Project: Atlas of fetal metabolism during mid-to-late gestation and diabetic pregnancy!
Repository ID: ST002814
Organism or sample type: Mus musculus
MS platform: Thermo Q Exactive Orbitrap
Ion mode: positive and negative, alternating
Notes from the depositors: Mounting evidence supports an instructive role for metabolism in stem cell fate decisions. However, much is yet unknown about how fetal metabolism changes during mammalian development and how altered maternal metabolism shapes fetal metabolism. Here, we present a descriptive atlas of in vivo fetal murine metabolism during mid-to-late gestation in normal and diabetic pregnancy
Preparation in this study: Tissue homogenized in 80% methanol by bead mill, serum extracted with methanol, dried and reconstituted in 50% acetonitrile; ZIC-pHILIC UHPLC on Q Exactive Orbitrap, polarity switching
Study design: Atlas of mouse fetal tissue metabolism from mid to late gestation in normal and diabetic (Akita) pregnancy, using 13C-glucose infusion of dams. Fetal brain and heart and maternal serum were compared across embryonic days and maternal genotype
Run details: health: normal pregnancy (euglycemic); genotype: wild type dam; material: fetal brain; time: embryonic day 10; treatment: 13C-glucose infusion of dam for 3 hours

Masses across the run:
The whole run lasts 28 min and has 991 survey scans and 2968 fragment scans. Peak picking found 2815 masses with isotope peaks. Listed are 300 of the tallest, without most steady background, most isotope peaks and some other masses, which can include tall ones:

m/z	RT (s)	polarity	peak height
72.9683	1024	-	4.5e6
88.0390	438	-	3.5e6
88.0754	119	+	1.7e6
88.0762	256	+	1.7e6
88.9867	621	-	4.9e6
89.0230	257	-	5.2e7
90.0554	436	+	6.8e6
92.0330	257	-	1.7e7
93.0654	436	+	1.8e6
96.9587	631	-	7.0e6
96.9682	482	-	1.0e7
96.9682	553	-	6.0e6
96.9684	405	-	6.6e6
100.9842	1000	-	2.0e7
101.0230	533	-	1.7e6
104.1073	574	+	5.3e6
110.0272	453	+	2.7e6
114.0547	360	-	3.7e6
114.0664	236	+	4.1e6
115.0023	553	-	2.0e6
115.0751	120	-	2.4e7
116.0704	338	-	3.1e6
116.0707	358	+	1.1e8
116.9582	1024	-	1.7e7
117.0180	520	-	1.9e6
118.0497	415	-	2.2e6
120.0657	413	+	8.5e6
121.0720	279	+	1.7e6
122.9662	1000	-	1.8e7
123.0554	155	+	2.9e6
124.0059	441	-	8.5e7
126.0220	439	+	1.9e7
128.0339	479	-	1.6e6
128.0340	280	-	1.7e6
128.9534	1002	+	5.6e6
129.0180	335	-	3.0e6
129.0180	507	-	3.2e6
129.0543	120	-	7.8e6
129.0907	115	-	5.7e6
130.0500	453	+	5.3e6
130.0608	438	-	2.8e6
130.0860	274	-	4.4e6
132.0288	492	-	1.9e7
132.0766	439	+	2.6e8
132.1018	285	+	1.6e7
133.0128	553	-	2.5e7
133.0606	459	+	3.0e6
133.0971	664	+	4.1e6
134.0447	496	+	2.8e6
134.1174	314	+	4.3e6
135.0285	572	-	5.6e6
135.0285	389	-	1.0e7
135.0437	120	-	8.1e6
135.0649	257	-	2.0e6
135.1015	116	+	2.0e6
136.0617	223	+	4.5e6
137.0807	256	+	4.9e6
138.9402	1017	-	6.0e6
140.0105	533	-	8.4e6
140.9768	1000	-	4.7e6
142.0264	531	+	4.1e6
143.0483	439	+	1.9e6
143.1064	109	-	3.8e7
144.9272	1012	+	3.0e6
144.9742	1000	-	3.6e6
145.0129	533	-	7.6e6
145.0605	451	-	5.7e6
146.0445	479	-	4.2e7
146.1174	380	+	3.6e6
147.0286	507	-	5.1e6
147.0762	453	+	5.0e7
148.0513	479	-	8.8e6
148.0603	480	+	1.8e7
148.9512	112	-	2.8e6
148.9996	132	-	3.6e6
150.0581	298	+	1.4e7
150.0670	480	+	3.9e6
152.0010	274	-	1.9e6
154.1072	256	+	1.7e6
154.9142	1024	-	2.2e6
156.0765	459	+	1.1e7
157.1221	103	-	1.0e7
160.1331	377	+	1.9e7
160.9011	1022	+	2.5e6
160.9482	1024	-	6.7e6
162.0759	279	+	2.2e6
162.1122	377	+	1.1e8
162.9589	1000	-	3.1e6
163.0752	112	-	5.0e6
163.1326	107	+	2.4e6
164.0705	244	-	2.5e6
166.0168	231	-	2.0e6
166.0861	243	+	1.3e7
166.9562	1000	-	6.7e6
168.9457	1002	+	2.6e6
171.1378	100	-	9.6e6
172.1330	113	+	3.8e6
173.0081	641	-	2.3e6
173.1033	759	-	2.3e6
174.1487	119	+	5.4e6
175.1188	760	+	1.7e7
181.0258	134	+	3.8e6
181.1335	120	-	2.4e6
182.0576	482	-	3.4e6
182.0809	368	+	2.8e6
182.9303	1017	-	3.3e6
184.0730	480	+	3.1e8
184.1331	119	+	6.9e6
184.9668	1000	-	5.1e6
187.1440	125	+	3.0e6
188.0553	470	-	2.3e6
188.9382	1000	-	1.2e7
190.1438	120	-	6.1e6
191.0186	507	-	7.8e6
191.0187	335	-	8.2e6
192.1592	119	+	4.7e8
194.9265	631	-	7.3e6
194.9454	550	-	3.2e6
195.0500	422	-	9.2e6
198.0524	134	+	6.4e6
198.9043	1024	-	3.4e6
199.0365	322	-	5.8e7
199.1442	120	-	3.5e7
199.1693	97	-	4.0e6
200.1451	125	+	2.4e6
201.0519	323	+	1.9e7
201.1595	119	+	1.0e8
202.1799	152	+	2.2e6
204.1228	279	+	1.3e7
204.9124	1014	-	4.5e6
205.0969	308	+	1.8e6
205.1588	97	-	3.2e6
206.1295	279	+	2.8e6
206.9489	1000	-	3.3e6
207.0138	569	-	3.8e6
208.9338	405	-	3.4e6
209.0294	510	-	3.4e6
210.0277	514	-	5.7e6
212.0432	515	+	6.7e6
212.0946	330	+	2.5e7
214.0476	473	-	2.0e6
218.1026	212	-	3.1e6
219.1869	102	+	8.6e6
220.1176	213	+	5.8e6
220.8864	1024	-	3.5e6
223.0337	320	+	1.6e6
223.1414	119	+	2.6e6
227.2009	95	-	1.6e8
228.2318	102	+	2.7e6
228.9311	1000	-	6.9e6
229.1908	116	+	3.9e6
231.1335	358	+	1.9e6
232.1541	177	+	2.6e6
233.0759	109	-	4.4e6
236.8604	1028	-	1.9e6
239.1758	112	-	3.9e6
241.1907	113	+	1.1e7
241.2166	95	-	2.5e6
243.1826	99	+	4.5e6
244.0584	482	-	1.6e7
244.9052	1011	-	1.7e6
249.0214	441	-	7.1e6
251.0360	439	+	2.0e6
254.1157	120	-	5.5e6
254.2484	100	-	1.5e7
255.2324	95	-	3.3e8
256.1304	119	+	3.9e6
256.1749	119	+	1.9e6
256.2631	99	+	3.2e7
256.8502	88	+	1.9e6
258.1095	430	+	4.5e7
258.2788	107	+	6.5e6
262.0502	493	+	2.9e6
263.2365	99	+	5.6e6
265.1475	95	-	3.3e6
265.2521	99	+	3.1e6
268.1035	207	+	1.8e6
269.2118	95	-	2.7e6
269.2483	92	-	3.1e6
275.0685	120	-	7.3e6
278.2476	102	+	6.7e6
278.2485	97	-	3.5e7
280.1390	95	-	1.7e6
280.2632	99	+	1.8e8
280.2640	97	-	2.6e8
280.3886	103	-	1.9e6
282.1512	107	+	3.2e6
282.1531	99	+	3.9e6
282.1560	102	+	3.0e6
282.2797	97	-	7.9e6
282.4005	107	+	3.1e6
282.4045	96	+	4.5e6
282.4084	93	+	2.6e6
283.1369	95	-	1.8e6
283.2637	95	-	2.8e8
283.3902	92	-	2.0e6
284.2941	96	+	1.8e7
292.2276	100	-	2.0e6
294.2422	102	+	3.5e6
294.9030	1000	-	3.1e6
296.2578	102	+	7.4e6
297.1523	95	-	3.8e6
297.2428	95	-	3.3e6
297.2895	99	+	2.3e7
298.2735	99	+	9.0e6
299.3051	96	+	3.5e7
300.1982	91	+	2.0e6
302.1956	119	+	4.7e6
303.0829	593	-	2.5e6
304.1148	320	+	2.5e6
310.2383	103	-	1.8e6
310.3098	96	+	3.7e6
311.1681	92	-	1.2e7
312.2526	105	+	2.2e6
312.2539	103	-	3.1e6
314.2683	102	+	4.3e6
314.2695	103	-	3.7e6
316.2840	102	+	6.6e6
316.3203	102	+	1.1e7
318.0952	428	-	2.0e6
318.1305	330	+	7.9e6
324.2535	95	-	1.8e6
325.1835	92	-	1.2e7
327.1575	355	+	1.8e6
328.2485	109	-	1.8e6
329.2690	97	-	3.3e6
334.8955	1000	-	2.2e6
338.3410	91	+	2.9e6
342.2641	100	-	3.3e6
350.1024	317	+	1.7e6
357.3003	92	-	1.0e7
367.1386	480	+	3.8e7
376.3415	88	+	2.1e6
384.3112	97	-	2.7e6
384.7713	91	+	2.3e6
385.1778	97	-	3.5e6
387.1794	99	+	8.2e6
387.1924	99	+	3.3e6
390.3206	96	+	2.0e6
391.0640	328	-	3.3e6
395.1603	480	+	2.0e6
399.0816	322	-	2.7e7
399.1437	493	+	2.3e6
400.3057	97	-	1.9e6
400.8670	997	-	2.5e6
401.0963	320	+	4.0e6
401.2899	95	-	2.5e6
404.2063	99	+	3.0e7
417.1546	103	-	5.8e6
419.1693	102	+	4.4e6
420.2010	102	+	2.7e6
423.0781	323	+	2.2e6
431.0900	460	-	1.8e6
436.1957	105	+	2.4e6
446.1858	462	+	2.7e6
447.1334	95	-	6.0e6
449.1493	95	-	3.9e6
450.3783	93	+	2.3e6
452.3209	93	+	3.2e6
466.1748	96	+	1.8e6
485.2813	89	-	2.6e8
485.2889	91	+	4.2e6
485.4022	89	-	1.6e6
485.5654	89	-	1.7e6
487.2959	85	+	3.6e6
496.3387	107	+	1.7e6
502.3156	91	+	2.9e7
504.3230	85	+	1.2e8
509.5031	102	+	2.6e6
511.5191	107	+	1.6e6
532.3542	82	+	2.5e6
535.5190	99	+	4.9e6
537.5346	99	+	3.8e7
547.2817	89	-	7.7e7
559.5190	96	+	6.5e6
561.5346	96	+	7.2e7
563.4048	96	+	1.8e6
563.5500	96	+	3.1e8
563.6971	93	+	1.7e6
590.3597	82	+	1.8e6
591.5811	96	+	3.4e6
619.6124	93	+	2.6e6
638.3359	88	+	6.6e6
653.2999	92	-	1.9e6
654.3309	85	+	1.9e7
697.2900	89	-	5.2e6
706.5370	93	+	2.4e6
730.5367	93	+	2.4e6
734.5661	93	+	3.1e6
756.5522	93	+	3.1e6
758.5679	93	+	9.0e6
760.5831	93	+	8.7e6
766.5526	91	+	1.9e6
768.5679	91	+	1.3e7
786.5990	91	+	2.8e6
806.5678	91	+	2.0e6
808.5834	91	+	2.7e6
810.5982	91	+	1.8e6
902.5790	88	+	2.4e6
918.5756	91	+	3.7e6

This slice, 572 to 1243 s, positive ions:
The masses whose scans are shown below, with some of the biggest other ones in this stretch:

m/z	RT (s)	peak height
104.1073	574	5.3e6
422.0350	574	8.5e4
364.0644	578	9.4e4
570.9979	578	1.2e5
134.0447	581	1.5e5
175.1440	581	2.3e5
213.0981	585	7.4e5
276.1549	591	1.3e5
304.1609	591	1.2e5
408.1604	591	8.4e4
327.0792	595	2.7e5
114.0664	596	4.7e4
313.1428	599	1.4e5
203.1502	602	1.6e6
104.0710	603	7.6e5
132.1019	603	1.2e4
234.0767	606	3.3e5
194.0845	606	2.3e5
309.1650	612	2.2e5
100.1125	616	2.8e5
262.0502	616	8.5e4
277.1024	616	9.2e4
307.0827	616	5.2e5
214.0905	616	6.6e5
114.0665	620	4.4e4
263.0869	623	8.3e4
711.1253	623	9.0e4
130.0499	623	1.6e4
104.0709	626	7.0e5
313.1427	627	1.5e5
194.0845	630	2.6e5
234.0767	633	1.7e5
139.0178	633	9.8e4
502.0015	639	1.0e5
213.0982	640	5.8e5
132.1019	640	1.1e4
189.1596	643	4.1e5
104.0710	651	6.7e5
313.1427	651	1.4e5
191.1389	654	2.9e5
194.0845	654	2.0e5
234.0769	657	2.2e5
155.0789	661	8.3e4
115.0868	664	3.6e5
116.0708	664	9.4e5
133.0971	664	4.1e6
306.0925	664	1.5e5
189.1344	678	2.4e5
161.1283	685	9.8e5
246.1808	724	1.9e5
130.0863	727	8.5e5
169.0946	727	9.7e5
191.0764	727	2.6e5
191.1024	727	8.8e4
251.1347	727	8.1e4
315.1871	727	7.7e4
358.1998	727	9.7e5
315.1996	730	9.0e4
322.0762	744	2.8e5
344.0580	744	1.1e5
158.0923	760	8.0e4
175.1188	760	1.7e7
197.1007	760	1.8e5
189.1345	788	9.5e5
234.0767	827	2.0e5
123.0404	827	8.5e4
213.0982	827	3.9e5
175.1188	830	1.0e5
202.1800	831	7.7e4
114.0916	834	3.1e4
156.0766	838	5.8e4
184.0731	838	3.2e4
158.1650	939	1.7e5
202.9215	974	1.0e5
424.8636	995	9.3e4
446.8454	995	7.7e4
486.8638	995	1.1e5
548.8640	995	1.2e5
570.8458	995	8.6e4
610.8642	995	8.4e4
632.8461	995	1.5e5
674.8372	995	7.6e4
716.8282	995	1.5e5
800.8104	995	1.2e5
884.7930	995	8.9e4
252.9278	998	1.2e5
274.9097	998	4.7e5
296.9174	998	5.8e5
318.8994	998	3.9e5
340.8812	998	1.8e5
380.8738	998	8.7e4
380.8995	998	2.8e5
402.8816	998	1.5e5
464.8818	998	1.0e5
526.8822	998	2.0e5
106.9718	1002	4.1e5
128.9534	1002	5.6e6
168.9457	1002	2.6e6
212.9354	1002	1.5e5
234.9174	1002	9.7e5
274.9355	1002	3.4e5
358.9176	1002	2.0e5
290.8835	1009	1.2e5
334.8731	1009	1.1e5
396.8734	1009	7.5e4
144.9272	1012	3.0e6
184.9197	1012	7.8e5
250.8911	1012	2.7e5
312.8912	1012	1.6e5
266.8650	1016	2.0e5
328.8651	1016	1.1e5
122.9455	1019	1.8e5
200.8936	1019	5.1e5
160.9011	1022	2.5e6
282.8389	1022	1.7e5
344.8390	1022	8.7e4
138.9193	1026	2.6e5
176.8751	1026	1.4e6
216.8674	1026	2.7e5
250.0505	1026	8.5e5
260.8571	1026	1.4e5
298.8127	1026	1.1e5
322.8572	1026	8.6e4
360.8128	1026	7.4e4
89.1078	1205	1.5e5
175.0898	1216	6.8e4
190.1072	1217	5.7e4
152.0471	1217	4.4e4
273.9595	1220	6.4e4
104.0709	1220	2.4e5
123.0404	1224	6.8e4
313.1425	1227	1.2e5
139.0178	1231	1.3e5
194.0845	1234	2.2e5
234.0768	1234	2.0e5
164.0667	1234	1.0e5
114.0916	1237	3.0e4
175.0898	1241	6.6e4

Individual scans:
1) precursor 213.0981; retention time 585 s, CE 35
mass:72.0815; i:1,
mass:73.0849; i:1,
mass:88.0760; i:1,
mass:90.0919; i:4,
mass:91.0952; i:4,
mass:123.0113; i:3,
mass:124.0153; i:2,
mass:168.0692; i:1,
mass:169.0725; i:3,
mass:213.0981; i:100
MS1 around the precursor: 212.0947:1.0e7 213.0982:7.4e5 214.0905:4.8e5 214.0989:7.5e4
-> Ion formula C7H18NO4S+; adduct and structure open. (p = 0.98) Likely class: Organic sulfonic acids and derivatives. The selected precursor is its M+1 isotope peak.

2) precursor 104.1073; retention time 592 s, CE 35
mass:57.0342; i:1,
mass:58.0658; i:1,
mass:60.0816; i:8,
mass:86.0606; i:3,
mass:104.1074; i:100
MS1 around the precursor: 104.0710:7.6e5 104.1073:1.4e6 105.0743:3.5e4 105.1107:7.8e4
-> [M]+ of C5H14NO, probably Choline, C[N+](C)(C)CCO. (p = 0.89). Likely class: Organonitrogen compounds.
Candidates for C5H14NO [M]+, with the chance of each:
Choline, C[N+](C)(C)CCO (89%)
something else (11%)
Annotated peaks:
104.1074 = C5H14NO+ (precursor)
60.0816 = C3H10N+ protonated trimethylamine
58.0658 = C3H8N+ dimethyliminium
57.0342 = C3H5O+

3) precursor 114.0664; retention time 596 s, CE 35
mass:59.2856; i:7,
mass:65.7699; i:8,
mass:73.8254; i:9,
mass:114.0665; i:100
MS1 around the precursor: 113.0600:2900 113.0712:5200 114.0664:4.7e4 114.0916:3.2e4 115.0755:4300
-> Ion formula C4H8N3O+; adduct and structure open. A better scan would help confirm this.

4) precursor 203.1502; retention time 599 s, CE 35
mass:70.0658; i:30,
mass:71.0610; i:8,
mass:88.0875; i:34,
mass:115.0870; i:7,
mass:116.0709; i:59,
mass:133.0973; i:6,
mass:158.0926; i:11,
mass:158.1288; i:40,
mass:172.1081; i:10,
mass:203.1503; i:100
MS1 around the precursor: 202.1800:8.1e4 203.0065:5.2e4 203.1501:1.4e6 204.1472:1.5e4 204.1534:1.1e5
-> Tentatively Symmetric dimethylarginine, CN=C(NC)NCCCC(N)C(=O)O (C8H18N4O2, [M+H]+). (p = 0.53). Likely class: Carboxylic acids and derivatives.
Candidates for C8H18N4O2 [M+H]+, with the chance of each:
Symmetric dimethylarginine, CN=C(NC)NCCCC(N)C(=O)O (53%)
N,N-dimethylarginine, [H]N=C(NCCCC(N)C(=O)O)N(C)C (12%)
something else (35%)
Annotated peaks:
203.1503 = C8H19N4O2+ (precursor)
172.1081 = C7H14N3O2+ (loss of CH5N)
158.1288 = C7H16N3O+ (loss of CH3NO)
158.0926 = C6H12N3O2+ (loss of C2H7N)
133.0973 = C5H13N2O2+ (loss of C3H6N2)
116.0709 = C5H10NO2+ (loss of C3H9N3)
115.0870 = C5H11N2O+ (loss of C3H8N2O)
88.0875 = C3H10N3+
71.0610 = C3H7N2+
70.0658 = C4H8N+

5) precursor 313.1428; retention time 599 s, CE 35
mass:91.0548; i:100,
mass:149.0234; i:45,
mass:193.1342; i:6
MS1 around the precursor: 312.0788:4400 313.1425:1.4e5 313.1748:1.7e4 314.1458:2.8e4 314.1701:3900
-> [M+H]+ of C19H20O4; probably Benzyl butyl phthalate, CCCCOC(=O)c1ccccc1C(=O)OCc1ccccc1 or a near isomer. (p = 0.86). Likely class: Benzene and substituted derivatives.
Annotated peaks:
149.0234 = C8H5O3+
91.0548 = C7H7+

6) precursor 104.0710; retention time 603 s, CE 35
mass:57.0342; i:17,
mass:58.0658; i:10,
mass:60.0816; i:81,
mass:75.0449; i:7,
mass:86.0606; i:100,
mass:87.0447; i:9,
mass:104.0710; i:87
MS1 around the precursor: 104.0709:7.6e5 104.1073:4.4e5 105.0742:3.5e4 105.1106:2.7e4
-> [M+H]+ of C4H9NO2, probably 3-aminoisobutanoic acid, CC(CN)C(=O)O. (p = 0.73). Likely class: Carboxylic acids and derivatives.
Candidates for C4H9NO2 [M+H]+, with the chance of each:
3-aminoisobutanoic acid, CC(CN)C(=O)O (73%)
something else (27%)
Annotated peaks:
104.0710 = C4H10NO2+ (precursor)
87.0447 = C4H7O2+ (loss of NH3)
86.0606 = C4H8NO+ (loss of H2O)
75.0449 = C3H7O2+ (loss of CH3N)
60.0816 = C3H10N+ (loss of CO2)
58.0658 = C3H8N+ (loss of CH2O2)
57.0342 = C3H5O+ (loss of CH5NO)

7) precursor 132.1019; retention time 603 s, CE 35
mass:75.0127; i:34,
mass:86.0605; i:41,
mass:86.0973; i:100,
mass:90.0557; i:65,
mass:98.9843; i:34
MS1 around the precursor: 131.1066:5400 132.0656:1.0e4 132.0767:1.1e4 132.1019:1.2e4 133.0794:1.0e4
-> Ion C6H14NO2+, likely [M+H]+ of C6H13NO2; structure open. (p = 0.90) Likely class: Carboxylic acids and derivatives. The spectrum may be mixed.
Candidates for C6H13NO2 [M+H]+, with the chance of each:
2-(propylamino)propanoic acid, CCCNC(C)C(=O)O (12%)
something else (88%)
Annotated peaks:
90.0557 = C3H8NO2+ (loss of C3H6)
86.0973 = C5H12N+ (loss of CH2O2)
86.0605 = C4H8NO+ (loss of C2H6O)

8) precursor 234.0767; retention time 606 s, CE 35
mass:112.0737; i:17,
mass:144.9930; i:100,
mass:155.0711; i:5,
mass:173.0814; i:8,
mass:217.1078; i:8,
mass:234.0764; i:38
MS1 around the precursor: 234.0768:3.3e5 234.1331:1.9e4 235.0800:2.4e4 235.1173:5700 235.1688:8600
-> Tentatively C[N+](C)(CCO)CCCS(=O)(=O)[O-] (C7H17NO4S, [M+Na]+). (p = 0.59). Likely class: Organic sulfonic acids and derivatives.
Candidates for C7H17NO4S [M+Na]+, with the chance of each:
C[N+](C)(CCO)CCCS(=O)(=O)[O-] (59%)
something else (41%)
Annotated peaks:
234.0764 = C7H17NNaO4S+ (precursor)
144.9930 = C3H6NaO3S+ (loss of C4H11NO)
112.0737 = C4H11NNaO+

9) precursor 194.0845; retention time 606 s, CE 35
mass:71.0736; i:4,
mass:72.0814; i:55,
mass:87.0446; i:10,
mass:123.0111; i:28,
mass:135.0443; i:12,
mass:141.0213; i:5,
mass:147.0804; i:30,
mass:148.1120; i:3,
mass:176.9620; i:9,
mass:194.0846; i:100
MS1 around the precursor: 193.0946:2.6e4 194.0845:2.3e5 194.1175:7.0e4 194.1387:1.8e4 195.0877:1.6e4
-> Ion C7H16NO3S+, likely [M+H-H2O]+ of C7H17NO4S; structure open. A better scan would help confirm this. (p = 0.71).
Candidates for C7H17NO4S [M+H-H2O]+, with the chance of each:
3-[2-hydroxypropyl(methyl)amino]propane-1-sulfonic acid, CC(O)CN(C)CCCS(=O)(=O)O (32%)
something else (68%)
Annotated peaks:
194.0846 = C7H16NO3S+ (precursor)
123.0111 = C3H7O3S+ (loss of C4H9N)
87.0446 = C4H7O2+
72.0814 = C4H10N+

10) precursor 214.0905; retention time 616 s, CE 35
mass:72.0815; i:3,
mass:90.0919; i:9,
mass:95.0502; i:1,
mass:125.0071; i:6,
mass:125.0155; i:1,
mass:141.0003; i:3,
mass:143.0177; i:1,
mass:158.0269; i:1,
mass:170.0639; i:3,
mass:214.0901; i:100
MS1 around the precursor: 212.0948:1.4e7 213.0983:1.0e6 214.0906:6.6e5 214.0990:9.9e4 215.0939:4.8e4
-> Tentative composition C7H18NO4S+. The selected precursor is its M+2 isotope peak.

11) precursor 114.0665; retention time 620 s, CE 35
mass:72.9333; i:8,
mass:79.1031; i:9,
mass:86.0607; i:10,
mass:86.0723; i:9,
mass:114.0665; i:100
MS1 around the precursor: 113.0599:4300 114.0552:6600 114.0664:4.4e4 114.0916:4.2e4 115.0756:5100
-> Tentative composition C4H8N3O+. The spectrum may be mixed.

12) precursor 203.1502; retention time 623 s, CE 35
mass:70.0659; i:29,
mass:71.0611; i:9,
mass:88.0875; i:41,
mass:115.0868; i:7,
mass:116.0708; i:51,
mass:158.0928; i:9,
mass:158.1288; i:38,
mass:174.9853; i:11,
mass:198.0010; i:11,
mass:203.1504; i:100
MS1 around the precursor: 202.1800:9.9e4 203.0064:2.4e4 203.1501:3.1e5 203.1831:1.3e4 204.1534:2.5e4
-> Tentatively Symmetric dimethylarginine, CN=C(NC)NCCCC(N)C(=O)O (C8H18N4O2, [M+H]+). (p = 0.52). Likely class: Carboxylic acids and derivatives.
Candidates for C8H18N4O2 [M+H]+, with the chance of each:
Symmetric dimethylarginine, CN=C(NC)NCCCC(N)C(=O)O (52%)
N,N-dimethylarginine, [H]N=C(NCCCC(N)C(=O)O)N(C)C (12%)
something else (36%)
Annotated peaks:
203.1504 = C8H19N4O2+ (precursor)
158.1288 = C7H16N3O+ (loss of CH3NO)
158.0928 = C6H12N3O2+ (loss of C2H7N)
116.0708 = C5H10NO2+ (loss of C3H9N3)
115.0868 = C5H11N2O+ (loss of C3H8N2O)
88.0875 = C3H10N3+
71.0611 = C3H7N2+
70.0659 = C4H8N+

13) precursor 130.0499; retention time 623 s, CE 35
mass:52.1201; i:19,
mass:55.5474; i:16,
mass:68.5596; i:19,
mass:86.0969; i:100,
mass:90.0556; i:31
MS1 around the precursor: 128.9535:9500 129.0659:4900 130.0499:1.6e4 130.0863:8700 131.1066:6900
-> Ion formula C5H8NO3+; adduct and structure open. A better scan would help confirm this. Some main peaks are unassigned, so the spectrum may be mixed.

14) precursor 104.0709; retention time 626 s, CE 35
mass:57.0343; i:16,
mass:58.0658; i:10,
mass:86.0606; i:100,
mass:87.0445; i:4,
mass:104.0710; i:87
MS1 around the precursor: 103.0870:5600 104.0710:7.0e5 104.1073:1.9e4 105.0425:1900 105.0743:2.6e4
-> Tentatively 3-aminoisobutanoic acid, CC(CN)C(=O)O (C4H9NO2, [M+H]+). (p = 0.62).
Candidates for C4H9NO2 [M+H]+, with the chance of each:
3-aminoisobutanoic acid, CC(CN)C(=O)O (62%)
something else (38%)
Annotated peaks:
104.0710 = C4H10NO2+ (precursor)
86.0606 = C4H8NO+ (loss of H2O)
58.0658 = C3H8N+ (loss of CH2O2)
57.0343 = C3H5O+ (loss of CH5NO)

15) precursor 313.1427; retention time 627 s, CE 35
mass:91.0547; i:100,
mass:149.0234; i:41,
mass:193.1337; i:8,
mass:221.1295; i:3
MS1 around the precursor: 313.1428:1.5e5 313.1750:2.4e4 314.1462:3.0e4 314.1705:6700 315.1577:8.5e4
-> [M+H]+ of C19H20O4; probably Benzyl butyl phthalate, CCCCOC(=O)c1ccccc1C(=O)OCc1ccccc1 or a near isomer. (p = 0.86). Likely class: Benzene and substituted derivatives.
Annotated peaks:
149.0234 = C8H5O3+
91.0547 = C7H7+

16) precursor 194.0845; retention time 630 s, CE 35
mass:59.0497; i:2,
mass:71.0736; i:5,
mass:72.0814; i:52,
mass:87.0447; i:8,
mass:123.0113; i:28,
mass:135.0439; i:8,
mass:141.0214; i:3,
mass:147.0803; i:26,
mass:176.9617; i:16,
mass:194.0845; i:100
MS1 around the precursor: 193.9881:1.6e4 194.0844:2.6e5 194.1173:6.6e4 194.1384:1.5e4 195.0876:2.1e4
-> Tentative composition C7H16NO3S+. (p = 0.77).
Annotated peaks:
194.0845 = C7H16NO3S+ (precursor)
123.0113 = C3H7O3S+ (loss of C4H9N)
87.0447 = C4H7O2+
72.0814 = C4H10N+

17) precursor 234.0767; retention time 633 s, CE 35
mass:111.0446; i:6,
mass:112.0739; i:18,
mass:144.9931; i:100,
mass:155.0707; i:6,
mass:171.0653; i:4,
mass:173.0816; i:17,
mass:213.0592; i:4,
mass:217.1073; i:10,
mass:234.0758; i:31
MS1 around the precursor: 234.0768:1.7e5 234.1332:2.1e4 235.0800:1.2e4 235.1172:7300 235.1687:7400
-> Tentatively C[N+](C)(CCO)CCCS(=O)(=O)[O-] (C7H17NO4S, [M+Na]+). (p = 0.59). Likely class: Organic sulfonic acids and derivatives.
Candidates for C7H17NO4S [M+Na]+, with the chance of each:
C[N+](C)(CCO)CCCS(=O)(=O)[O-] (59%)
something else (41%)
Annotated peaks:
234.0758 = C7H17NNaO4S+ (precursor)
144.9931 = C3H6NaO3S+ (loss of C4H11NO)
112.0739 = C4H11NNaO+
111.0446 = C6H7O2+

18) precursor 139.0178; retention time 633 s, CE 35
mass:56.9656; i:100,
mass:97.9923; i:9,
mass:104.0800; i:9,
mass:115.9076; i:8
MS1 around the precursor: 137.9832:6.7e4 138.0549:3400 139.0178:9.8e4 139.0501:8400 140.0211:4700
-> Likely inorganic or metal-containing ion. (p = 0.65)

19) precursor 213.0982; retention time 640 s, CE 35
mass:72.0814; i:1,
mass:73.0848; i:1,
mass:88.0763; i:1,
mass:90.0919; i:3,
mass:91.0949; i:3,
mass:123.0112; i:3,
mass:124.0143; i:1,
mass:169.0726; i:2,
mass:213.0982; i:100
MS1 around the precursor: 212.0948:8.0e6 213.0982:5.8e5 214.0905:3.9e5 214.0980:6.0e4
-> Ion formula C7H18NO4S+; adduct and structure open. (p = 0.98) Likely class: Organic sulfonic acids and derivatives. The selected precursor is its M+1 isotope peak.

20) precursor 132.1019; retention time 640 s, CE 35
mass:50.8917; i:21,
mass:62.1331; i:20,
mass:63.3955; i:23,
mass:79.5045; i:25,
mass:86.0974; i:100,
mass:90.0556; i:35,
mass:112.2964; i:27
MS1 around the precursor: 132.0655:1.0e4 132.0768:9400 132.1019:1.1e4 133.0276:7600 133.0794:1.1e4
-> Ion C6H14NO2+, likely [M+H]+ of C6H13NO2; structure open. (p = 0.99) Likely class: Carboxylic acids and derivatives. The spectrum may be mixed.
Candidates for C6H13NO2 [M+H]+, with the chance of each:
Leucine, CC(C)CC(N)C(=O)O (25%)
2-(propylamino)propanoic acid, CCCNC(C)C(=O)O (4%)
2-(propan-2-ylamino)propanoic acid, CC(C)NC(C)C(=O)O (4%)
something else (67%)
Annotated peaks:
90.0556 = C3H8NO2+ (loss of C3H6)
86.0974 = C5H12N+ (loss of CH2O2)

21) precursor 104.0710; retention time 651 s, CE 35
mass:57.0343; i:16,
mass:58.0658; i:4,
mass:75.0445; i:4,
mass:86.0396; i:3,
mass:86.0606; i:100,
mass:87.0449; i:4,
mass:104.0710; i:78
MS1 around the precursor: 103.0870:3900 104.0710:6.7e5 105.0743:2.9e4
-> Tentatively 3-aminoisobutanoic acid, CC(CN)C(=O)O (C4H9NO2, [M+H]+). (p = 0.62).
Candidates for C4H9NO2 [M+H]+, with the chance of each:
3-aminoisobutanoic acid, CC(CN)C(=O)O (62%)
something else (38%)
Annotated peaks:
104.0710 = C4H10NO2+ (precursor)
87.0449 = C4H7O2+ (loss of NH3)
86.0606 = C4H8NO+ (loss of H2O)
75.0445 = C3H7O2+ (loss of CH3N)
58.0658 = C3H8N+ (loss of CH2O2)
57.0343 = C3H5O+ (loss of CH5NO)

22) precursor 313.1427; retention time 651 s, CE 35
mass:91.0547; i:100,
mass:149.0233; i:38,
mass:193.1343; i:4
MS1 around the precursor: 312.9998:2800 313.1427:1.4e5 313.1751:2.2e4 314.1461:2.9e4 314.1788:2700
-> [M+H]+ of C19H20O4; probably Benzyl butyl phthalate, CCCCOC(=O)c1ccccc1C(=O)OCc1ccccc1 or a near isomer. (p = 0.86). Likely class: Benzene and substituted derivatives.
Annotated peaks:
149.0233 = C8H5O3+
91.0547 = C7H7+

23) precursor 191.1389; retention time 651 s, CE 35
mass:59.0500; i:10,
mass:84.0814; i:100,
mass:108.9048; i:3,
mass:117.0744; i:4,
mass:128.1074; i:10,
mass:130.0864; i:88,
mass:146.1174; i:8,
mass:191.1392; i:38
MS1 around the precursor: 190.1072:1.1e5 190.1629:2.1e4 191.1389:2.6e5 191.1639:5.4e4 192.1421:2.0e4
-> [M+H]+ of C8H18N2O3, probably 2-amino-6-(2-hydroxyethylamino)hexanoic acid, NC(CCCCNCCO)C(=O)O. (p = 0.74). Likely class: Carboxylic acids and derivatives.
Candidates for C8H18N2O3 [M+H]+, with the chance of each:
2-amino-6-(2-hydroxyethylamino)hexanoic acid, NC(CCCCNCCO)C(=O)O (74%)
something else (26%)
Annotated peaks:
191.1392 = C8H19N2O3+ (precursor)
146.1174 = C7H16NO2+ (loss of CH3NO)
130.0864 = C6H12NO2+ (*CCCCC(N)C(=O)O)
128.1074 = C7H14NO+ (loss of CH5NO2)
84.0814 = C5H10N+
59.0500 = C3H7O+

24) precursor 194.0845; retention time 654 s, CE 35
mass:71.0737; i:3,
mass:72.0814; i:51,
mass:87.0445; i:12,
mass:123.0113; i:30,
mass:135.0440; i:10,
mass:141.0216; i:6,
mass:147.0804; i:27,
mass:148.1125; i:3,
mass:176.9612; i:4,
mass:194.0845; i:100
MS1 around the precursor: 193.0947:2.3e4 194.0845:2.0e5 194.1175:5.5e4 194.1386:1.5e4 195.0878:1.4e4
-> Ion C7H16NO3S+, likely [M+H-H2O]+ of C7H17NO4S; structure open. A better scan would help confirm this. (p = 0.71).
Candidates for C7H17NO4S [M+H-H2O]+, with the chance of each:
3-[2-hydroxypropyl(methyl)amino]propane-1-sulfonic acid, CC(O)CN(C)CCCS(=O)(=O)O (32%)
something else (68%)
Annotated peaks:
194.0845 = C7H16NO3S+ (precursor)
123.0113 = C3H7O3S+ (loss of C4H9N)
87.0445 = C4H7O2+
72.0814 = C4H10N+

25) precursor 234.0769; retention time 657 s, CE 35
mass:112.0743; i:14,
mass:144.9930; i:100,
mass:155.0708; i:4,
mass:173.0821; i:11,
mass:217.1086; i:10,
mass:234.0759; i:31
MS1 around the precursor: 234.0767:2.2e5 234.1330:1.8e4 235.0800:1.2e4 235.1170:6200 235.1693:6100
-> Tentatively C[N+](C)(CCO)CCCS(=O)(=O)[O-] (C7H17NO4S, [M+Na]+). (p = 0.59). Likely class: Organic sulfonic acids and derivatives.
Candidates for C7H17NO4S [M+Na]+, with the chance of each:
C[N+](C)(CCO)CCCS(=O)(=O)[O-] (59%)
something else (41%)
Annotated peaks:
234.0759 = C7H17NNaO4S+ (precursor)
144.9930 = C3H6NaO3S+ (loss of C4H11NO)
112.0743 = C4H11NNaO+

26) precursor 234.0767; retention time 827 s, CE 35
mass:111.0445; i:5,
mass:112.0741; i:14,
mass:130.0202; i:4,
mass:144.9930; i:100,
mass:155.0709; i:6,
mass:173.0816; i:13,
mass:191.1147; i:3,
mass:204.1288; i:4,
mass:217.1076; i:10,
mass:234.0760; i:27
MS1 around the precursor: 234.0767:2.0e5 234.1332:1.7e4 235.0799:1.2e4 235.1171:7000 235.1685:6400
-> Tentatively C[N+](C)(CCO)CCCS(=O)(=O)[O-] (C7H17NO4S, [M+Na]+). (p = 0.59). Likely class: Organic sulfonic acids and derivatives.
Candidates for C7H17NO4S [M+Na]+, with the chance of each:
C[N+](C)(CCO)CCCS(=O)(=O)[O-] (59%)
something else (41%)
Annotated peaks:
234.0760 = C7H17NNaO4S+ (precursor)
144.9930 = C3H6NaO3S+ (loss of C4H11NO)
112.0741 = C4H11NNaO+
111.0445 = C6H7O2+

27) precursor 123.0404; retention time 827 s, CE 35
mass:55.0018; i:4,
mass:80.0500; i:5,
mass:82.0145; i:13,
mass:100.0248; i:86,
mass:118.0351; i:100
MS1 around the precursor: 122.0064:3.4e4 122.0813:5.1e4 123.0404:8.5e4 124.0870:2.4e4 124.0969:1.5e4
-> Reads as magnesium adduct ion (MgC4H7N2O+). (p = 0.90)

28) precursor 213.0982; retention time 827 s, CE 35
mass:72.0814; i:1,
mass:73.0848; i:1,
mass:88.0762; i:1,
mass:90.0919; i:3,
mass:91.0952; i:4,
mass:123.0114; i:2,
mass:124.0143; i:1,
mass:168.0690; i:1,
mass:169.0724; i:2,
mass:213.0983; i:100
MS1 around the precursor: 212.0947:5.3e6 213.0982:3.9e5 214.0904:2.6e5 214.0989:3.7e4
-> Ion formula C7H18NO4S+; adduct and structure open. The selected precursor is its M+1 isotope peak.

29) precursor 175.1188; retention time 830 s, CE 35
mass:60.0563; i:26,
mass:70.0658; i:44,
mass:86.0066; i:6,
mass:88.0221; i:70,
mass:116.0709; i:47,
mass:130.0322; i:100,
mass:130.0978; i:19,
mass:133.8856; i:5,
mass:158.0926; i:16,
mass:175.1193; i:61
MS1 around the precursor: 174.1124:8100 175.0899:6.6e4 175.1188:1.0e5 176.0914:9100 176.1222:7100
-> [M+H]+ of C6H14N4O2, probably Arginine, NC(N)=NCCCC(N)C(=O)O.

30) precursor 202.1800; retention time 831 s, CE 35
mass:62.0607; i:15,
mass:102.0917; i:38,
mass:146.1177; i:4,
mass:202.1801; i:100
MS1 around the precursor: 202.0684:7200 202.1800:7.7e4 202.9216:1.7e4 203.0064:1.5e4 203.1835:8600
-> [M+H]+ of C11H23NO2, probably 4-Hydroxy-1-(2-hydroxyethyl)-2,2,6,6-tetramethylpiperidine, CC1(C)CC(O)CC(C)(C)N1CCO. (p = 0.78). Likely class: Piperidines.
Candidates for C11H23NO2 [M+H]+, with the chance of each:
4-Hydroxy-1-(2-hydroxyethyl)-2,2,6,6-tetramethylpiperidine, CC1(C)CC(O)CC(C)(C)N1CCO (78%)
1-(2-hydroxyethyl)-2,2,5,6-tetramethylpiperidin-4-ol, CC1C(O)CC(C)(C)N(CCO)C1C (4%)
1-(2-hydroxyethyl)-2,2,5,5-tetramethylpiperidin-4-ol, CC1(C)CN(CCO)C(C)(C)CC1O (4%)
something else (14%)
Annotated peaks:
202.1801 = C11H24NO2+ (precursor)
146.1177 = C7H16NO2+ (loss of C4H8)
102.0917 = C5H12NO+
62.0607 = C2H8NO+

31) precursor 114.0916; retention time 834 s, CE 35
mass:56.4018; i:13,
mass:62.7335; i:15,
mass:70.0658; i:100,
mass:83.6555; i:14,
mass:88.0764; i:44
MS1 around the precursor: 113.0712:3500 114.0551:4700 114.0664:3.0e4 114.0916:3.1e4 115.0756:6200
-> Ion C6H12NO+, likely [M+H]+ of C6H11NO; structure open. (p = 0.86) The spectrum may be mixed.
Candidates for C6H13NO2 [M+H-H2O]+, with the chance of each:
4-(2-Hydroxyethyl)morpholine, OCCN1CCOCC1 (16%)
something else (84%)
Annotated peaks:
88.0764 = C4H10NO+ (loss of C2H2)
70.0658 = C4H8N+ (loss of C2H4O)

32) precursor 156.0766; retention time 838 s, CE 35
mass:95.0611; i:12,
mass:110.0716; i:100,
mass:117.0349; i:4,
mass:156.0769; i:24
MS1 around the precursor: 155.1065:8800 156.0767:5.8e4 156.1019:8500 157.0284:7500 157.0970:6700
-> Ion C6H10N3O2+, likely [M+H]+ of C6H9N3O2; structure open. (p = 0.77).
Candidates for C6H9N3O2 [M+H]+, with the chance of each:
histidine, NC(Cc1c[nH]cn1)C(=O)O (33%)
3-Imidazolyl-alanine, NC(Cc1ncc[nH]1)C(=O)O (8%)
Cc1ncc(N)n1CC(=O)O (in silico) (3%)
something else (56%)
Annotated peaks:
156.0769 = C6H10N3O2+ (precursor)
110.0716 = C5H8N3+ (loss of CH2O2)
95.0611 = C5H7N2+ (loss of CH3NO2)

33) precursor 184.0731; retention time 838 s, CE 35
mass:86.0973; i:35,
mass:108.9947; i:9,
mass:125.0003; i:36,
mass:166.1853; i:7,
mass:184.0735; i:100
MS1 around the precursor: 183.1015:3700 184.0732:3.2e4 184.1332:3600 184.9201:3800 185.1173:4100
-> Tentative composition C5H15NO4P+. (p = 0.68). Likely class: Organic phosphoric acids and derivatives.
Annotated peaks:
184.0735 = C5H15NO4P+ (precursor)
125.0003 = C2H6O4P+ (loss of C3H9N)
86.0973 = C5H12N+ (loss of H3PO4)

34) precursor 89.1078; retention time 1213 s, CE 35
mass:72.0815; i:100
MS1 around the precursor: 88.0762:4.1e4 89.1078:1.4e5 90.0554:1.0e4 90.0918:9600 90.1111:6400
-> [M+H]+ of C4H12N2, probably Putrescine, NCCCCN. (p = 0.90). Likely class: Organonitrogen compounds.
Candidates for C4H12N2 [M+H]+, with the chance of each:
Putrescine, NCCCCN (90%)
something else (10%)
Annotated peaks:
72.0815 = C4H10N+ (loss of NH3)

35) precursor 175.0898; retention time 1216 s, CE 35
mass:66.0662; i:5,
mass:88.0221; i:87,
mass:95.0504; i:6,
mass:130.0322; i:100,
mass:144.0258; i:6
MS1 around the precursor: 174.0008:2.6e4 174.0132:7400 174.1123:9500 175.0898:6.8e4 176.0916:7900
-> Ion C7H15N2OS+, likely [M+H]+ of C7H14N2OS; structure open. A better scan would help confirm this. (p = 0.84).
Candidates for C7H14N2OS [M+H]+, with the chance of each:
N,N-dimethylmorpholine-4-carbothioamide, CN(C)C(=S)N1CCOCC1 (27%)
1,1,3-trimethyl-3-(2-oxopropyl)thiourea, CC(=O)CN(C)C(=S)N(C)C (5%)
something else (68%)
Annotated peaks:
130.0322 = C5H8NOS+ (loss of C2H7N)
88.0221 = C3H6NS+ (loss of C4H9NO)

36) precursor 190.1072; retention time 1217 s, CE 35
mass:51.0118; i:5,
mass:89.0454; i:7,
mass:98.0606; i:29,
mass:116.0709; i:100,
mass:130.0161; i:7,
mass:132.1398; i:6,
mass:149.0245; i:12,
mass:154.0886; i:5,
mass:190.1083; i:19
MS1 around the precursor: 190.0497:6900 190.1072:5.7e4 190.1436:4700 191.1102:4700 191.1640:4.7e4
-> Ion formula C8H16NO4+; adduct and structure open. (p = 0.98). Likely class: Carboxylic acids and derivatives. A better scan would help confirm this.
Annotated peaks:
190.1083 = C8H16NO4+ (precursor)
116.0709 = C5H10NO2+ (loss of C3H6O2)
98.0606 = C5H8NO+ (loss of C3H8O3)

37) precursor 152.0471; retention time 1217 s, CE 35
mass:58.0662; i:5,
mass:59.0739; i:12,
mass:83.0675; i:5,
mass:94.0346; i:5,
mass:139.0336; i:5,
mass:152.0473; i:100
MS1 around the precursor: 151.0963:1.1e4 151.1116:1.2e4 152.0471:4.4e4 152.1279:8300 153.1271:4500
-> Tentative composition C6H11KNO+. Another ion of the same compound would help confirm this. (p = 0.88).
Annotated peaks:
152.0473 = C6H11KNO+ (precursor)
58.0662 = C3H8N+ (loss of C3H3KO)

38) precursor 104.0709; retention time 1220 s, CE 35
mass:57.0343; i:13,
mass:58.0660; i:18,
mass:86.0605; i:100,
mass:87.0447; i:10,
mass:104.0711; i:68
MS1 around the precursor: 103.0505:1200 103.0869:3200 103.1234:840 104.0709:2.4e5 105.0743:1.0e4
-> Tentatively 3-aminoisobutanoic acid, CC(CN)C(=O)O (C4H9NO2, [M+H]+). (p = 0.62).
Candidates for C4H9NO2 [M+H]+, with the chance of each:
3-aminoisobutanoic acid, CC(CN)C(=O)O (62%)
something else (38%)
Annotated peaks:
104.0711 = C4H10NO2+ (precursor)
87.0447 = C4H7O2+ (loss of NH3)
86.0605 = C4H8NO+ (loss of H2O)
58.0660 = C3H8N+ (loss of CH2O2)
57.0343 = C3H5O+ (loss of CH5NO)

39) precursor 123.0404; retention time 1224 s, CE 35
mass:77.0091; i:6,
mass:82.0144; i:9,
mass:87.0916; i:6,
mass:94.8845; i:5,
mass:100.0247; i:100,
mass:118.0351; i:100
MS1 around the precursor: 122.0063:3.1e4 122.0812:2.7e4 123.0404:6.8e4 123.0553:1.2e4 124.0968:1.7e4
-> Reads as magnesium adduct ion (MgC4H7N2O+). (p = 0.89)

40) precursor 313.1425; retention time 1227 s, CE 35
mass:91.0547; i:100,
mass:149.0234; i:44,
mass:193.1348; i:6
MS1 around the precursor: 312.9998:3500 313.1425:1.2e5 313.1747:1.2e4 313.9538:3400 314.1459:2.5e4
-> [M+H]+ of C19H20O4; probably Benzyl butyl phthalate, CCCCOC(=O)c1ccccc1C(=O)OCc1ccccc1 or a near isomer. (p = 0.86). Likely class: Benzene and substituted derivatives.
Annotated peaks:
149.0234 = C8H5O3+
91.0547 = C7H7+

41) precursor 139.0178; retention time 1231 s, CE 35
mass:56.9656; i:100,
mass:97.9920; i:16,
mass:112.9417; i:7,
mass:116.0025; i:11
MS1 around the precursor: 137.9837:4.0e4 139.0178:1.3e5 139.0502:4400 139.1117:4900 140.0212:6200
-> Reads as calcium adduct ion (CaC4H7N2O+). A better scan would help confirm this. (p = 0.90)

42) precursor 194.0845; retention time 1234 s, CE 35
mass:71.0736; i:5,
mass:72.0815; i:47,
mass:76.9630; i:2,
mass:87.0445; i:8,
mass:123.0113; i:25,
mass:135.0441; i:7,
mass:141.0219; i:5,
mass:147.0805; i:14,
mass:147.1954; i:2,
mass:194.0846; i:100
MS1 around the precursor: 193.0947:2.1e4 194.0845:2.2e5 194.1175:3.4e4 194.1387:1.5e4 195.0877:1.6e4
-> Tentative composition C7H16NO3S+. (p = 0.77).
Annotated peaks:
194.0846 = C7H16NO3S+ (precursor)
123.0113 = C3H7O3S+ (loss of C4H9N)
87.0445 = C4H7O2+
72.0815 = C4H10N+

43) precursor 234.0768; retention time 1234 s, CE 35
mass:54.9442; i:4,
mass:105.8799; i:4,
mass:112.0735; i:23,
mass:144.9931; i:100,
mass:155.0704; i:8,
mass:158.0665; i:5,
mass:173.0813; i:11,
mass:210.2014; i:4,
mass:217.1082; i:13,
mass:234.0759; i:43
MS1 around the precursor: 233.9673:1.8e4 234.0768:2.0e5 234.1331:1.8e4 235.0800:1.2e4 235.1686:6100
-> Tentatively C[N+](C)(CCO)CCCS(=O)(=O)[O-] (C7H17NO4S, [M+Na]+). (p = 0.58). Likely class: Organic sulfonic acids and derivatives.
Candidates for C7H17NO4S [M+Na]+, with the chance of each:
C[N+](C)(CCO)CCCS(=O)(=O)[O-] (58%)
something else (42%)
Annotated peaks:
234.0759 = C7H17NNaO4S+ (precursor)
144.9931 = C3H6NaO3S+ (loss of C4H11NO)
112.0735 = C4H11NNaO+

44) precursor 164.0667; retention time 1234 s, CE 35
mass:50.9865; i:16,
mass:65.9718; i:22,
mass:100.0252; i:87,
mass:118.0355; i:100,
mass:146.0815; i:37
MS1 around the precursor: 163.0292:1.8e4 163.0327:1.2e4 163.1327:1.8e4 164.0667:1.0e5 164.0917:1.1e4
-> Reads as magnesium adduct ion (MgC6H10N3O+). A better scan would help confirm this. (p = 0.85)

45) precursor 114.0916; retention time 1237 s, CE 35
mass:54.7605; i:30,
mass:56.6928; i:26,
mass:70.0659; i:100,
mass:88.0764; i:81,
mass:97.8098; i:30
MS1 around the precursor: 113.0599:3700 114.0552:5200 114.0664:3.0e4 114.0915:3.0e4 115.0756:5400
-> Ion C6H12NO+, likely [M+H]+ of C6H11NO; structure open. (p = 0.86) The spectrum may be mixed.
Candidates for C6H13NO2 [M+H-H2O]+, with the chance of each:
4-(2-Hydroxyethyl)morpholine, OCCN1CCOCC1 (16%)
something else (84%)
Annotated peaks:
88.0764 = C4H10NO+ (loss of C2H2)
70.0659 = C4H8N+ (loss of C2H4O)

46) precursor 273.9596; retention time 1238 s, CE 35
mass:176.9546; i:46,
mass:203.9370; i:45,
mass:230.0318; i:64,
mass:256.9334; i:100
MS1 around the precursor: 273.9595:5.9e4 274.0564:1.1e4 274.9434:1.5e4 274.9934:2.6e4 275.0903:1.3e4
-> Likely inorganic or metal-containing ion. (p = 0.65)

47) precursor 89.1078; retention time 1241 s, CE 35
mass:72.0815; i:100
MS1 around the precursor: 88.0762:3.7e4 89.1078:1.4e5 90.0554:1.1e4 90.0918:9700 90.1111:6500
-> [M+H]+ of C4H12N2, probably Putrescine, NCCCCN. (p = 0.90). Likely class: Organonitrogen compounds.
Candidates for C4H12N2 [M+H]+, with the chance of each:
Putrescine, NCCCCN (90%)
something else (10%)
Annotated peaks:
72.0815 = C4H10N+ (loss of NH3)

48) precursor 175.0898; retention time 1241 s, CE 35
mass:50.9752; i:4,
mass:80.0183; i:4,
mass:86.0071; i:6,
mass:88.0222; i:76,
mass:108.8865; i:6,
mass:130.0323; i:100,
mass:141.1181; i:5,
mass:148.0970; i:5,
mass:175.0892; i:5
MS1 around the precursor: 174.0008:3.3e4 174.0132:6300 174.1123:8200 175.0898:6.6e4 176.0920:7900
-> Tentatively N,N-dimethylmorpholine-4-carbothioamide, CN(C)C(=S)N1CCOCC1 (C7H14N2OS, [M+H]+). (p = 0.58).
Candidates for C7H14N2OS [M+H]+, with the chance of each:
N,N-dimethylmorpholine-4-carbothioamide, CN(C)C(=S)N1CCOCC1 (58%)
something else (42%)
Annotated peaks:
175.0892 = C7H15N2OS+ (precursor)
130.0323 = C5H8NOS+ (loss of C2H7N)
88.0222 = C3H6NS+ (loss of C4H9NO)

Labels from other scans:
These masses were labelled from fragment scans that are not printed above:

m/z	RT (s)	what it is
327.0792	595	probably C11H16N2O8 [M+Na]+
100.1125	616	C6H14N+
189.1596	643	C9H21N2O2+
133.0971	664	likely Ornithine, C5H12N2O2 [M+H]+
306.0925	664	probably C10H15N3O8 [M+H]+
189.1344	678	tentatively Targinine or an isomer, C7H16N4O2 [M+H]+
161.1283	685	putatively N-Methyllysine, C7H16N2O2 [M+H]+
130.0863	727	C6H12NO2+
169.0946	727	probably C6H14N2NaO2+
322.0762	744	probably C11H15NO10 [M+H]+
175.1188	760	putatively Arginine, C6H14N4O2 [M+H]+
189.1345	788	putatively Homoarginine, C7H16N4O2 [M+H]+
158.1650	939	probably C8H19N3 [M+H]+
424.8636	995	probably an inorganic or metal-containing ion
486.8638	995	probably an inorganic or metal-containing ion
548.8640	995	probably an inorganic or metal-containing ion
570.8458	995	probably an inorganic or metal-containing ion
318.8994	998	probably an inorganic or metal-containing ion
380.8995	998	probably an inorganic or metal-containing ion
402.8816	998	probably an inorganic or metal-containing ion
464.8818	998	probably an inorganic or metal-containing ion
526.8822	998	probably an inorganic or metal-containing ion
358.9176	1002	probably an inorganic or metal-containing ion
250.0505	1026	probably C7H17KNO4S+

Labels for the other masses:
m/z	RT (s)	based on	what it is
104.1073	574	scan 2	likely Choline, C5H14NO [M]+
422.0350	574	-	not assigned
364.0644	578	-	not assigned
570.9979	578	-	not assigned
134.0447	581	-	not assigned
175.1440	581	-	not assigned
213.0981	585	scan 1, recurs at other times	perhaps an isotope peak of C7H18NO4S+ (perhaps background, or a peak's tail)
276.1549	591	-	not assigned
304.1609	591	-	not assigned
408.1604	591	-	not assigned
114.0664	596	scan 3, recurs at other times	probably C4H8N3O+ (perhaps background, or a peak's tail)
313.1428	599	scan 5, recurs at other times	likely Benzyl butyl phthalate or an isomer, C19H20O4 [M+H]+, usually a lab contaminant (perhaps background, or a peak's tail)
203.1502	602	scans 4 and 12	tentatively Symmetric dimethylarginine, C8H18N4O2 [M+H]+
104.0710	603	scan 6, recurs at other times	likely 3-aminoisobutanoic acid, C4H9NO2 [M+H]+ (perhaps background, or a peak's tail)
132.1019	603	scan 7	probably C6H13NO2 [M+H]+ (the spectrum may be mixed)
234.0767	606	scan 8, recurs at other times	tentatively C[N+](C)(CCO)CCCS(=O)(=O)[O-], C7H17NO4S [M+Na]+, usually a lab contaminant (perhaps background, or a peak's tail)
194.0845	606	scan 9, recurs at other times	probably C7H17NO4S [M+H-H2O]+ (perhaps background, or a peak's tail)
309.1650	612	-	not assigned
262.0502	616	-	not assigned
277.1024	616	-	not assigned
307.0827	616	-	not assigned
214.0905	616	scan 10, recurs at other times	perhaps an isotope peak of C7H18NO4S+ (perhaps background, or a peak's tail)
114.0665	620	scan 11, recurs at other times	tentatively C4H8N3O+ (the spectrum may be mixed) (perhaps background, or a peak's tail)
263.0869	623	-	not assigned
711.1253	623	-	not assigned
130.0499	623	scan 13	probably C5H8NO3+ (the spectrum may be mixed)
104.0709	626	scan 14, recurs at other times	tentatively 3-aminoisobutanoic acid, C4H9NO2 [M+H]+ (perhaps background, or a peak's tail)
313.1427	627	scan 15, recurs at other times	likely Benzyl butyl phthalate or an isomer, C19H20O4 [M+H]+, usually a lab contaminant (perhaps background, or a peak's tail)
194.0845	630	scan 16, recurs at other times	tentatively C7H16NO3S+ (perhaps background, or a peak's tail)
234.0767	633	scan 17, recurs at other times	tentatively C[N+](C)(CCO)CCCS(=O)(=O)[O-], C7H17NO4S [M+Na]+, usually a lab contaminant (perhaps background, or a peak's tail)
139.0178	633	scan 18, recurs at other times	probably an inorganic or metal-containing ion (perhaps background, or a peak's tail)
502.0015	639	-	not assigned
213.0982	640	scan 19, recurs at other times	perhaps an isotope peak of C7H18NO4S+ (perhaps background, or a peak's tail)
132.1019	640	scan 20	probably C6H13NO2 [M+H]+ (the spectrum may be mixed)
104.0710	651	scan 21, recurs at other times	tentatively 3-aminoisobutanoic acid, C4H9NO2 [M+H]+ (perhaps background, or a peak's tail)
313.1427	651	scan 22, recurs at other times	likely Benzyl butyl phthalate or an isomer, C19H20O4 [M+H]+, usually a lab contaminant (perhaps background, or a peak's tail)
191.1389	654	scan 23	likely 2-amino-6-(2-hydroxyethylamino)hexanoic acid, C8H18N2O3 [M+H]+
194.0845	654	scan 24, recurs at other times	probably C7H17NO4S [M+H-H2O]+ (perhaps background, or a peak's tail)
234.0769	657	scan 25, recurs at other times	tentatively C[N+](C)(CCO)CCCS(=O)(=O)[O-], C7H17NO4S [M+Na]+, usually a lab contaminant (perhaps background, or a peak's tail)
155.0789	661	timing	probably [M+Na]+ of the molecule that gives 133.0971 (likely Ornithine)
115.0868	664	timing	probably [M+H-H2O]+ of the molecule that gives 133.0971 (likely Ornithine)
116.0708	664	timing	probably [M+H-NH3]+ of the molecule that gives 133.0971 (likely Ornithine)
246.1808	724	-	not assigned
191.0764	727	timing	probably [M+2Na-H]+ of the molecule that gives 169.0946 (C6H14N2O2)
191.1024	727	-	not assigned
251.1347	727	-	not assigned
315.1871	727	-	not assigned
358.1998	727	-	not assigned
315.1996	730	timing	probably [2M+Na]+ of the molecule that gives 169.0946 (C6H14N2O2)
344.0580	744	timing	probably [M+Na]+ of the molecule that gives 322.0762 (C11H15NO10)
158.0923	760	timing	probably [M+H-NH3]+ of the molecule that gives 175.1188 (putatively Arginine)
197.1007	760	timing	probably [M+Na]+ of the molecule that gives 175.1188 (putatively Arginine)
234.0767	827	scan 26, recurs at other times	tentatively C[N+](C)(CCO)CCCS(=O)(=O)[O-], C7H17NO4S [M+Na]+, usually a lab contaminant (perhaps background, or a peak's tail)
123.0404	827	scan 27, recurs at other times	probably a magnesium adduct ion (perhaps background, or a peak's tail)
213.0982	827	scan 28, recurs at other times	perhaps an isotope peak of C7H18NO4S+ (perhaps background, or a peak's tail)
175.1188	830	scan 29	likely Arginine, C6H14N4O2 [M+H]+
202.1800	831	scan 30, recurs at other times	likely 4-Hydroxy-1-(2-hydroxyethyl)-2,2,6,6-tetramethylpiperidine, C11H23NO2 [M+H]+, usually a lab contaminant (perhaps background, or a peak's tail)
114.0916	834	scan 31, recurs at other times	probably C6H11NO [M+H]+ (the spectrum may be mixed) (perhaps background, or a peak's tail)
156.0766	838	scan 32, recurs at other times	probably C6H9N3O2 [M+H]+ (perhaps background, or a peak's tail)
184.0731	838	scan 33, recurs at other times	tentatively C5H15NO4P+ (perhaps background, or a peak's tail)
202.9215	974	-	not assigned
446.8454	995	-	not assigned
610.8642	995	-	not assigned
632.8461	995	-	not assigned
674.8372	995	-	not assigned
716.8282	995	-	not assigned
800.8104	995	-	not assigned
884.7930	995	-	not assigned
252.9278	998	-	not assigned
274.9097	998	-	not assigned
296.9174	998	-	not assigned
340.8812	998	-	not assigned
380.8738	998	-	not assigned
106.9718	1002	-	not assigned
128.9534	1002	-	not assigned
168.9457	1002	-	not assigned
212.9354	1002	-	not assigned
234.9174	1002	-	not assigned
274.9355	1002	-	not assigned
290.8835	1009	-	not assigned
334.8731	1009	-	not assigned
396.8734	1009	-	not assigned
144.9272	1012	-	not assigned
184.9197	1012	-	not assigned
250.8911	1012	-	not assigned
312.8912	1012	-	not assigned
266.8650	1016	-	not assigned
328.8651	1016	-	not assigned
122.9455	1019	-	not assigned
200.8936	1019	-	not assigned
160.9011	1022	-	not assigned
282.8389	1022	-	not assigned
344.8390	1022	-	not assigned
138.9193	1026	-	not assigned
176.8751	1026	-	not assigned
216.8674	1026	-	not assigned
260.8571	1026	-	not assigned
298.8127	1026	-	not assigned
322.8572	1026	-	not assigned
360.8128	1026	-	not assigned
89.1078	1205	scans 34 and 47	likely Putrescine, C4H12N2 [M+H]+
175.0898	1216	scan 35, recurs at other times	probably C7H14N2OS [M+H]+ (perhaps background, or a peak's tail)
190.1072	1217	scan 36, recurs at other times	probably C8H16NO4+ (perhaps background, or a peak's tail)
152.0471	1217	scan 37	tentatively C6H11KNO+
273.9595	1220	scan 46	probably an inorganic or metal-containing ion
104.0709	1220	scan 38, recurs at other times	tentatively 3-aminoisobutanoic acid, C4H9NO2 [M+H]+ (perhaps background, or a peak's tail)
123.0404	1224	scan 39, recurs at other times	probably a magnesium adduct ion (perhaps background, or a peak's tail)
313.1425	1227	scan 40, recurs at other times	likely Benzyl butyl phthalate or an isomer, C19H20O4 [M+H]+, usually a lab contaminant (perhaps background, or a peak's tail)
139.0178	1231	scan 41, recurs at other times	probably a calcium adduct ion (perhaps background, or a peak's tail)
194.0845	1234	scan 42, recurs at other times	tentatively C7H16NO3S+ (perhaps background, or a peak's tail)
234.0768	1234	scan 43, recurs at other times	tentatively C[N+](C)(CCO)CCCS(=O)(=O)[O-], C7H17NO4S [M+Na]+, usually a lab contaminant (perhaps background, or a peak's tail)
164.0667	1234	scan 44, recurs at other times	probably a magnesium adduct ion (perhaps background, or a peak's tail)
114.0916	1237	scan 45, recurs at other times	probably C6H11NO [M+H]+ (the spectrum may be mixed) (perhaps background, or a peak's tail)
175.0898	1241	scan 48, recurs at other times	tentatively N,N-dimethylmorpholine-4-carbothioamide, C7H14N2OS [M+H]+ (perhaps background, or a peak's tail)

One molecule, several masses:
- At 664 s, 4 masses probably come from one molecule, likely Ornithine (C5H12N2O2): 133.0971 [M+H]+, 155.0789 [M+Na]+, 115.0868 [M+H-H2O]+ and 116.0708 [M+H-NH3]+.
- At 727 s, 3 masses probably come from one molecule, C6H14N2O2: 169.0946 [M+Na]+, 191.0764 [M+2Na-H]+ and 315.1996 [2M+Na]+.
- At 744 s, 2 masses probably come from one molecule, C11H15NO10: 322.0762 [M+H]+ and 344.0580 [M+Na]+.
- At 760 s, 3 masses probably come from one molecule, putatively Arginine (C6H14N4O2): 175.1188 [M+H]+, 197.1007 [M+Na]+ and 158.0923 [M+H-NH3]+.